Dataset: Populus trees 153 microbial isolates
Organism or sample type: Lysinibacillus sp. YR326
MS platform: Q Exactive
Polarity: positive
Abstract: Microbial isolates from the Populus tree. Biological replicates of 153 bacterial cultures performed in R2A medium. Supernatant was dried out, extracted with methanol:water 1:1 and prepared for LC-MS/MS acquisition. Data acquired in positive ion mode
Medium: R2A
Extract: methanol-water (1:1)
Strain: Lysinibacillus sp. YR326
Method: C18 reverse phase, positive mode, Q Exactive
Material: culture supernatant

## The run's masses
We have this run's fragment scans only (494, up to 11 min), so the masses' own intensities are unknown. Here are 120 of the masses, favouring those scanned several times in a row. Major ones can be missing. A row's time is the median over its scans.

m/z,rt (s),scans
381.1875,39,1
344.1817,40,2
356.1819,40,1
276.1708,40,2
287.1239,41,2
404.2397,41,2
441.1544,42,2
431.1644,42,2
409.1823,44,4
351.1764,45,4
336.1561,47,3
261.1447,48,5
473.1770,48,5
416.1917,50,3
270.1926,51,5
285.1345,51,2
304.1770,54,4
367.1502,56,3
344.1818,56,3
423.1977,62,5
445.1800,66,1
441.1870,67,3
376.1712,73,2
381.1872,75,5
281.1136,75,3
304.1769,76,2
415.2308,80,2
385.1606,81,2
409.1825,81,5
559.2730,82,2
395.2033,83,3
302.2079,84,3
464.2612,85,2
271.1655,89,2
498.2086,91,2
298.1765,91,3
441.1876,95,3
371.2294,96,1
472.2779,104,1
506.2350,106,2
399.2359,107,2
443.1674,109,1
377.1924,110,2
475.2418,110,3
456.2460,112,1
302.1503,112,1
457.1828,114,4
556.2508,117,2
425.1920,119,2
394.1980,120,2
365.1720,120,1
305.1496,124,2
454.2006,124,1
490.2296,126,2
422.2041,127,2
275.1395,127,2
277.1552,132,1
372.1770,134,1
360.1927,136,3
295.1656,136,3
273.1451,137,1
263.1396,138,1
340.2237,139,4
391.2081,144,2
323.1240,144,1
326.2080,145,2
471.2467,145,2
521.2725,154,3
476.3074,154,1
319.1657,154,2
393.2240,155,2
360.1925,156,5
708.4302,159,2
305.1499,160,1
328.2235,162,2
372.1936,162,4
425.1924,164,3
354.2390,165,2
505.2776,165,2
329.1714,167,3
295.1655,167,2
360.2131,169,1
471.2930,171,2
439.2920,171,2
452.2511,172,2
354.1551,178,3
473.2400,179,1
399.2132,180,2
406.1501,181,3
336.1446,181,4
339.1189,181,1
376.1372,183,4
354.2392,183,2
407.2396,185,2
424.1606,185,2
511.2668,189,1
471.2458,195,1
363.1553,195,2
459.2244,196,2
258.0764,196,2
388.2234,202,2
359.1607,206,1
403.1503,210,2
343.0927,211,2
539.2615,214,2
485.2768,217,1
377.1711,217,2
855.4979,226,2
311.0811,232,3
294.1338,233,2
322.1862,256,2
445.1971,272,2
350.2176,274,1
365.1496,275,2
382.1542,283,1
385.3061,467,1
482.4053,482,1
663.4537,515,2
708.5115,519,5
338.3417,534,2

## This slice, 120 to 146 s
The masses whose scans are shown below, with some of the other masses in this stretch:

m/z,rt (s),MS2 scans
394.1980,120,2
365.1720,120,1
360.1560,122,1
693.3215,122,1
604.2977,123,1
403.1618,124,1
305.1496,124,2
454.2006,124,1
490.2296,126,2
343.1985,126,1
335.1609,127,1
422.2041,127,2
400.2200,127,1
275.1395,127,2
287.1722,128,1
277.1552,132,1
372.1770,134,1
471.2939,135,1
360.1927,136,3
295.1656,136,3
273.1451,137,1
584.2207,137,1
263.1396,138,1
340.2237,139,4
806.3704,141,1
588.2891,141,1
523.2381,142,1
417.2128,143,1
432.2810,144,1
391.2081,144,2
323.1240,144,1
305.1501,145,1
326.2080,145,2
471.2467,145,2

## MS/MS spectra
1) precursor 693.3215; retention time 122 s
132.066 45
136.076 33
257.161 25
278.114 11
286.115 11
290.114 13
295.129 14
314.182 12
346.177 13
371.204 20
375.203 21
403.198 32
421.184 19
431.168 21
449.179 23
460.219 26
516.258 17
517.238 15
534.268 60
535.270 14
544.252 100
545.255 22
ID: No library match. No confident formula. By mass alone: 136.076 C8H10NO+, 132.066 C5H10NO3+.

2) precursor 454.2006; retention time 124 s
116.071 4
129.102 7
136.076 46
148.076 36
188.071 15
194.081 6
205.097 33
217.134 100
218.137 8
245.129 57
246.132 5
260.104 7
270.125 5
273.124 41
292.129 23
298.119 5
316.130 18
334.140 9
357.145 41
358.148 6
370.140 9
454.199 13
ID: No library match. Candidate ion formulas, none certain: C21H32N3O6S+ 0.58. The first would be C21H31N3O6S as [M+H]+. Assuming C21H32N3O6S+: fragments: 357.145 C19H21N2O5+, 334.140 C16H20N3O5+, 316.130 C16H18N3O4+, 292.129 C14H18N3O4+, 273.124 C15H17N2O3+, 260.104 C13H14N3O3+, 245.129 C14H17N2O2+, 217.134 C13H17N2O+, 205.097 C11H13N2O2+, 194.081 C10H12NO3+, 188.071 C11H10NO2+, 148.076 C9H10NO+, 136.076 C8H10NO+, 129.102 C6H13N2O+, 116.071 C5H10NO2+.

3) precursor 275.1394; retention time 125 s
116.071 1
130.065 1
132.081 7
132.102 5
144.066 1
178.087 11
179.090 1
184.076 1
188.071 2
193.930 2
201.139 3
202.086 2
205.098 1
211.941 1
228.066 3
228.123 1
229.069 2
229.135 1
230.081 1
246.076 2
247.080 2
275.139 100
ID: C15H19N2O3+; most likely C15H18N2O3 as [M+H]+. No structure assigned.
Annotated peaks:
  116.071 = C5H10NO2+
  130.065 = C9H8N+
  132.081 = C9H10N+
  132.102 = C6H14NO2+
  144.066 = C6H10NO3+
  178.087 = C10H12NO2+
  184.076 = C12H10NO+
  188.071 = C11H10NO2+
  201.139 = C13H17N2+
  202.086 = C12H12NO2+
  205.098 = C11H13N2O2+
  230.081 = C13H12NO3+
  275.139 = precursor

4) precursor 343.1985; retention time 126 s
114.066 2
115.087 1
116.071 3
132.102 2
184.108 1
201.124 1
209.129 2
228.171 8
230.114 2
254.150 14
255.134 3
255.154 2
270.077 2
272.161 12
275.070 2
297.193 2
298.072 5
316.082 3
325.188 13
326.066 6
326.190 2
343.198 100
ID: Tentative composition C15H27N4O5+.
Annotated peaks:
  114.066 = C4H8N3O+
  115.087 = C5H11N2O+
  116.071 = C5H10NO2+
  132.102 = C6H14NO2+
  184.108 = C8H14N3O2+
  201.124 = C9H17N2O3+
  209.129 = C11H17N2O2+
  228.171 = C11H22N3O2+
  230.114 = C9H16N3O4+
  254.150 = C12H20N3O3+
  255.134 = C12H19N2O4+
  272.161 = C12H22N3O4+
  297.193 = C14H25N4O3+
  325.188 = C15H25N4O4+
  343.198 = precursor

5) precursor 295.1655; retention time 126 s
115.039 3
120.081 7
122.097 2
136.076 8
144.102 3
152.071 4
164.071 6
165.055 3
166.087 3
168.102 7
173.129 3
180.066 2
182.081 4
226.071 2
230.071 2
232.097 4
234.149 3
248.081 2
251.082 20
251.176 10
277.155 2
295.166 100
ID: C15H23N2O4+; most likely C15H22N2O4 as [M+H]+. No structure assigned.
Annotated peaks:
  115.039 = C5H7O3+
  122.097 = C8H12N+
  136.076 = C8H10NO+
  144.102 = C7H14NO2+
  152.071 = C8H10NO2+
  164.071 = C9H10NO2+
  165.055 = C9H9O3+
  166.087 = C9H12NO2+
  168.102 = C9H14NO2+
  173.129 = C8H17N2O2+
  180.066 = C9H10NO3+
  182.081 = C9H12NO3+
  232.097 = C13H14NO3+
  234.149 = C14H20NO2+
  251.176 = C14H23N2O2+
  277.155 = C15H21N2O3+
  295.166 = precursor

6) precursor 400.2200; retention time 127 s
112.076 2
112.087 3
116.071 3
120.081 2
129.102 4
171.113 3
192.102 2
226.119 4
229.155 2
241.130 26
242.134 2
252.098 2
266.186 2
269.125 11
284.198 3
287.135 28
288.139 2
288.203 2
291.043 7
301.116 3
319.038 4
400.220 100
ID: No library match. Candidate ion formulas, none certain: C17H30N5O6+ 0.22. By mass alone: 171.113 C8H15N2O2+, 129.102 C6H13N2O+, 116.071 C5H10NO2+, 112.087 C5H10N3+, 112.076 C6H10NO+.

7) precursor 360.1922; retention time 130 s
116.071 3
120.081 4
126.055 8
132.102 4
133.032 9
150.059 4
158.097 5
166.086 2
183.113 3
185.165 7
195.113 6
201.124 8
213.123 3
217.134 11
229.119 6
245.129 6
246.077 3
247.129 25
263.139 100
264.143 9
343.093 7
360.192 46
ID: Tentatively Pro-Pro-Phe, O=C(O)C(Cc1ccccc1)NC(=O)C1CCCN1C(=O)C1CCCN1 or a related isomer (C19H25N3O4, [M+H]+). Class: Polypeptides.
Annotated peaks:
  126.055 = C6H8NO2+
  132.102 = C6H14NO2+
  158.097 = C11H12N+
  185.165 = C10H21N2O+
  195.113 = C10H15N2O2+
  201.124 = C9H17N2O3+
  217.134 = C13H17N2O+
  229.119 = C10H17N2O4+
  245.129 = C14H17N2O2+
  263.139 = C14H19N2O3+
  360.192 = precursor

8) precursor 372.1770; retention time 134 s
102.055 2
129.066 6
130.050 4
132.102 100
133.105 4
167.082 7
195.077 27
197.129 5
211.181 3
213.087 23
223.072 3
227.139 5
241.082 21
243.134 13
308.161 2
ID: C16H26N3O7+; most likely C16H25N3O7 as [M+H]+. No structure assigned.
Annotated peaks:
  129.066 = C5H9N2O2+
  130.050 = C5H8NO3+
  132.102 = C6H14NO2+
  167.082 = C8H11N2O2+
  195.077 = C9H11N2O3+
  197.129 = C10H17N2O2+
  213.087 = C9H13N2O4+
  227.139 = C11H19N2O3+
  241.082 = C10H13N2O5+
  243.134 = C11H19N2O4+
Candidates, with the chance of each:
  0.05 Glu-Glu-Ile, CCC(C)C(NC(=O)C(CCC(=O)O)NC(=O)C(N)CCC(=O)O)C(=O)O as [M+H-H2O]+
  0.04 Glu-Glu-Leu, CC(C)CC(NC(=O)C(CCC(=O)O)NC(=O)C(N)CCC(=O)O)C(=O)O as [M+H-H2O]+
  0.04 CCC(C)C(NC(=O)C(CCC(=O)O)NC(=O)C1CCC(=O)N1)C(=O)O as [M+H]+ (in silico)
  0.87 not listed

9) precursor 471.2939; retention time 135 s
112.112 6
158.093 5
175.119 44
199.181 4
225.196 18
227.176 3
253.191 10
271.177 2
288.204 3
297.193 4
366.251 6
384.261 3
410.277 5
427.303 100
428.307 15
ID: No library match. No confident formula. Losses from the precursor: CO2 to 427.303. By mass alone: 112.112 C7H14N+.

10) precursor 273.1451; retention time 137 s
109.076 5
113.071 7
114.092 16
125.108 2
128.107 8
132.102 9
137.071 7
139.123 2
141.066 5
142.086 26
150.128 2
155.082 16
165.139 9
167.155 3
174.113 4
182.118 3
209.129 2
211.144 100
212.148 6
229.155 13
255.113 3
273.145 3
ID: C12H21N2O5+; most likely C12H20N2O5 as [M+H]+. No structure assigned. Class: Carboxylic acids and derivatives.
Annotated peaks:
  109.076 = C6H9N2+
  113.071 = C5H9N2O+
  114.092 = C6H12NO+
  128.107 = C7H14NO+
  132.102 = C6H14NO2+
  137.071 = C7H9N2O+
  141.066 = C6H9N2O2+
  142.086 = C7H12NO2+
  155.082 = C7H11N2O2+
  165.139 = C10H17N2+
  211.144 = C11H19N2O2+
  229.155 = C11H21N2O3+
  273.145 = precursor

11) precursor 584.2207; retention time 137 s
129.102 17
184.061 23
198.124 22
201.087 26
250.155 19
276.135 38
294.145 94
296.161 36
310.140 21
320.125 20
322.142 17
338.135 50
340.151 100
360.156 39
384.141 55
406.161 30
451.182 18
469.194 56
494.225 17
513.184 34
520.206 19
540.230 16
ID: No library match. Candidate ion formulas, none certain: C24H34N5O12+ 0.26. Losses from the precursor: CO2 to 540.230, CH2O2 + H2O to 520.206. By mass alone: 129.102 C6H13N2O+.

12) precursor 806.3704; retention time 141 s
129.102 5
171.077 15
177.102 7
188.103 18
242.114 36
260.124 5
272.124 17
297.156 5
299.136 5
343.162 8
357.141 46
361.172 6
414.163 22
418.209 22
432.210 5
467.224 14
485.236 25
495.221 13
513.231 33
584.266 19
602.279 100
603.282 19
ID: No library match. No confident formula. By mass alone: 171.077 C7H11N2O3+, 129.102 C6H13N2O+.

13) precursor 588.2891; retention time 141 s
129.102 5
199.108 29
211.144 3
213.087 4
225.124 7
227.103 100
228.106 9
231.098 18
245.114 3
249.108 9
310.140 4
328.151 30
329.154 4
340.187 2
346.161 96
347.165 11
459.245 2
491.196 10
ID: Tentatively CC(C)CC(N)C(=O)N1CCCC1C(=O)NC(CCC(=O)O)C(=O)NC(C(=O)NC(CCC(=O)O)C(=O)O)C(C)O or a related isomer (C25H41N5O11, [M+H]+). Class: Polypeptides.
Annotated peaks:
  129.102 = C6H13N2O+
  199.108 = C9H15N2O3+
  225.124 = C11H17N2O3+
  227.103 = C10H15N2O4+
  231.098 = C9H15N2O5+
  249.108 = C9H17N2O6+
  310.140 = C14H20N3O5+
  328.151 = C14H22N3O6+
  346.161 = C14H24N3O7+

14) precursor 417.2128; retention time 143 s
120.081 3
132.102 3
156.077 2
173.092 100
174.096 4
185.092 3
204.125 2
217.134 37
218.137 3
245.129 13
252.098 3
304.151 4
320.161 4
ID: Tentatively O=C(O)CNC(=O)C1CCCN1C(=O)C(Cc1ccccc1)NC(=O)C1CCCN1 or a related isomer (C21H28N4O5, [M+H]+).
Annotated peaks:
  173.092 = C7H13N2O3+
  217.134 = C13H17N2O+
  245.129 = C14H17N2O2+
  320.161 = C16H22N3O4+

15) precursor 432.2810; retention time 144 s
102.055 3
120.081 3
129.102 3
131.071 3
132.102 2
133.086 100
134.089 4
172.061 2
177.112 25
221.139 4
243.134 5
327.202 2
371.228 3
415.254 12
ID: Likely Nonaethylene glycol, OCCOCCOCCOCCOCCOCCOCCOCCOCCO (C18H38O10, [M+NH4]+). Class: Organooxygen compounds.
Annotated peaks:
  133.086 = C6H13O3+ (piece *CCOCCOCCO)
  177.112 = C8H17O4+ (piece *CCOCCOCCOCCO)
  415.254 = C18H39O10+
Candidates for C18H38O10 [M+NH4]+, with the chance of each:
  0.90 Nonaethylene glycol, OCCOCCOCCOCCOCCOCCOCCOCCOCCO
  0.10 not listed

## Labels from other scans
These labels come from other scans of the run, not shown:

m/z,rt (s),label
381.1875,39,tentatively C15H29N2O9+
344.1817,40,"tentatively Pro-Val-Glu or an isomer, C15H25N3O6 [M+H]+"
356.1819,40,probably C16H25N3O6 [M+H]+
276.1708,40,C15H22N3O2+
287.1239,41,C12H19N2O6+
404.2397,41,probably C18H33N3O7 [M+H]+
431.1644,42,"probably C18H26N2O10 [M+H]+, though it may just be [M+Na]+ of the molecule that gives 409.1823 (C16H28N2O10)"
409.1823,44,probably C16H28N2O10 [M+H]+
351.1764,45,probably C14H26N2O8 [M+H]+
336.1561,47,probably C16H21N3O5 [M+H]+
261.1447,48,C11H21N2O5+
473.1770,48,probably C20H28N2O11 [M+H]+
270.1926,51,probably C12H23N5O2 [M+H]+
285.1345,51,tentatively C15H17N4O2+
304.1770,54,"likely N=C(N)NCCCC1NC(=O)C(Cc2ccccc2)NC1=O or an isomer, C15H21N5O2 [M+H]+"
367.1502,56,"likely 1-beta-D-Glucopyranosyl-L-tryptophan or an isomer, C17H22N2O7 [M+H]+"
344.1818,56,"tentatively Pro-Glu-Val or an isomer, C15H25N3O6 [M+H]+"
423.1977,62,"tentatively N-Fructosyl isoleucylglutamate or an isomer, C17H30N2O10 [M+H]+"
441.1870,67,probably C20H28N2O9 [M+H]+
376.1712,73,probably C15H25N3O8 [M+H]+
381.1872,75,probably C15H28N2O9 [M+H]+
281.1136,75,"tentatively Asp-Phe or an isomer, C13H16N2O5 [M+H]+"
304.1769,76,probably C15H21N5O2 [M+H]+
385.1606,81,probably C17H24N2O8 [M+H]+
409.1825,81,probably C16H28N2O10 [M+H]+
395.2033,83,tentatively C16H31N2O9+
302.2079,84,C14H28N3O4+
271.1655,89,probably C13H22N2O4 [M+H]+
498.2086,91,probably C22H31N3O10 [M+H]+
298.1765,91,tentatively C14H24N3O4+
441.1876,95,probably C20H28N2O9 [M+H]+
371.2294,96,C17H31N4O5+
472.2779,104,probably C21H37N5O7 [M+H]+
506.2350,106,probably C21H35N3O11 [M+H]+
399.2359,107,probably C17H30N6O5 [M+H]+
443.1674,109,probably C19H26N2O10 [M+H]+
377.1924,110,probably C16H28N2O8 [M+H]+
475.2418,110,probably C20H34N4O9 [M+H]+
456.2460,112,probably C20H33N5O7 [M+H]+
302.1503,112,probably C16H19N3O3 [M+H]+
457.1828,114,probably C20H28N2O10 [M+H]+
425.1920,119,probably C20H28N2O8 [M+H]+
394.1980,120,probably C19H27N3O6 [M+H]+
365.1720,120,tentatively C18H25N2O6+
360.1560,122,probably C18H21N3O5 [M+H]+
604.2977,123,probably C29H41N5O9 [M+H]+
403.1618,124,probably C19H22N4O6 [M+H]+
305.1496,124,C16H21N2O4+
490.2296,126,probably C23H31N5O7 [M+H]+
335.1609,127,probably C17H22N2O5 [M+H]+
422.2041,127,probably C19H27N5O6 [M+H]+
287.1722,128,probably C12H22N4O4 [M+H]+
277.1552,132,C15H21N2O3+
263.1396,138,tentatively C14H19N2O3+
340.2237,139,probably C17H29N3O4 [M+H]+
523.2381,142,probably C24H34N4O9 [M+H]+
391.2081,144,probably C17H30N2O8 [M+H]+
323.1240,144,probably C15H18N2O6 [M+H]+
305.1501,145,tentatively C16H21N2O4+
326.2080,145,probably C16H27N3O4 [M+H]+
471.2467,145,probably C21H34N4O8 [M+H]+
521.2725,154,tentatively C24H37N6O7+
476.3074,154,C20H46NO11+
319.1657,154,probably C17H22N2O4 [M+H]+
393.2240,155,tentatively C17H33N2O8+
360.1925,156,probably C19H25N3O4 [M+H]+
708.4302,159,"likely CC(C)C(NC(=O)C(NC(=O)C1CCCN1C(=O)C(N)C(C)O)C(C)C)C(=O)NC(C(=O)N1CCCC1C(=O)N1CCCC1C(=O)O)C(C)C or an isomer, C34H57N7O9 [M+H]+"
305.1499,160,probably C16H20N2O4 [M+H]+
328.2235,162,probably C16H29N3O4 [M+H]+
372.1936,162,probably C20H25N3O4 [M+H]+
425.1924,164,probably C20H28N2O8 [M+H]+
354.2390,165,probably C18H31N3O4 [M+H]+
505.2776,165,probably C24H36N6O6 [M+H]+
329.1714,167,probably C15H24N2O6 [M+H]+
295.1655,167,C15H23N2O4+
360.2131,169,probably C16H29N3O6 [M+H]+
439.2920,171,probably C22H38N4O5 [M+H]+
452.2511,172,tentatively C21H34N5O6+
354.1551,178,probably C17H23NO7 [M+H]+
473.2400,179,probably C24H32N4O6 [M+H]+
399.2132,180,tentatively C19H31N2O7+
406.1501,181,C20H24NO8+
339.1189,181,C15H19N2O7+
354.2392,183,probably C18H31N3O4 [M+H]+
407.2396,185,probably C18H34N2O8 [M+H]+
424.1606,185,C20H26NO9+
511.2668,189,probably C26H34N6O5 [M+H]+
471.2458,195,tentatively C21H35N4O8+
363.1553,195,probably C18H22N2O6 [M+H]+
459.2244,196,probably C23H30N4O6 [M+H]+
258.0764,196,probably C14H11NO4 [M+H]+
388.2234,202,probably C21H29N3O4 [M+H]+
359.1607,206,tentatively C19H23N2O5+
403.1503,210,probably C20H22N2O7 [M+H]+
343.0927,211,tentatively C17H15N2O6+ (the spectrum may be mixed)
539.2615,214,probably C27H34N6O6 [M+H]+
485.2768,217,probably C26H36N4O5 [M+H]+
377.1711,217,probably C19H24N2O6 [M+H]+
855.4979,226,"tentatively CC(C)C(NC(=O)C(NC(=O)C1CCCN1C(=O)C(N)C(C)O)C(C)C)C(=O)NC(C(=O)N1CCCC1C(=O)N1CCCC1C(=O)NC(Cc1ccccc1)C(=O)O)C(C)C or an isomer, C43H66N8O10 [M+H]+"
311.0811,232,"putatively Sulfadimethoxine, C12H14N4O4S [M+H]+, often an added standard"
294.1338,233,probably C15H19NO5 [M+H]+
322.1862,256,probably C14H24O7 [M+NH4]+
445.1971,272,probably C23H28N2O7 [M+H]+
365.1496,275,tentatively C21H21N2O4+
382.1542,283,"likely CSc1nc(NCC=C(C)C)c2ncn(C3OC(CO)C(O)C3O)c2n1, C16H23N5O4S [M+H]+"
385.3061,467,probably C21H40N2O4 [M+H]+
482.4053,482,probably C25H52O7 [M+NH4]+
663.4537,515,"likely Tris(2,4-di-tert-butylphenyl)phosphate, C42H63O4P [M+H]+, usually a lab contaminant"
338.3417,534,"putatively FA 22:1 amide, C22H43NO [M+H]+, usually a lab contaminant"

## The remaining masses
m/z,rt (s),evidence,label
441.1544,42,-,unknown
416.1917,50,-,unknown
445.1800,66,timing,probably [M+Na]+ of the molecule that gives 423.1977 (tentatively N-Fructosyl isoleucylglutamate or an isomer)
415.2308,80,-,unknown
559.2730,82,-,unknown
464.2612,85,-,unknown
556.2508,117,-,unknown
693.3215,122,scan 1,unknown
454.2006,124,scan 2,unknown
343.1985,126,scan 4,tentatively C15H27N4O5+
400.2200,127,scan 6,unknown
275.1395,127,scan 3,probably C15H18N2O3 [M+H]+
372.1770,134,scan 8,probably C16H25N3O7 [M+H]+
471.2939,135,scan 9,unknown
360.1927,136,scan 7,"tentatively Pro-Pro-Phe or an isomer, C19H25N3O4 [M+H]+"
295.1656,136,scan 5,probably C15H22N2O4 [M+H]+
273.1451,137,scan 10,probably C12H20N2O5 [M+H]+
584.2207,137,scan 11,unknown
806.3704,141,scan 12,unknown
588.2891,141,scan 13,"tentatively CC(C)CC(N)C(=O)N1CCCC1C(=O)NC(CCC(=O)O)C(=O)NC(C(=O)NC(CCC(=O)O)C(=O)O)C(C)O or an isomer, C25H41N5O11 [M+H]+"
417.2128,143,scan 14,"tentatively O=C(O)CNC(=O)C1CCCN1C(=O)C(Cc1ccccc1)NC(=O)C1CCCN1 or an isomer, C21H28N4O5 [M+H]+"
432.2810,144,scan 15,"likely Nonaethylene glycol, C18H38O10 [M+NH4]+, usually a lab contaminant"
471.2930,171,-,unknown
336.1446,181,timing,probably [M+H-H2O]+ of the molecule that gives 354.1551 (C17H23NO7)
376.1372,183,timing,probably [M+Na]+ of the molecule that gives 354.1551 (C17H23NO7)
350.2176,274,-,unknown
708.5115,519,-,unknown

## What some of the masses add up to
- At 62 s, 2 masses probably come from one molecule, tentatively N-Fructosyl isoleucylglutamate or an isomer (C17H30N2O10): 423.1977 [M+H]+ and 445.1800 [M+Na]+.
- At 178 s, 3 masses probably come from one molecule, C17H23NO7: 354.1551 [M+H]+, 376.1372 [M+Na]+ and 336.1446 [M+H-H2O]+.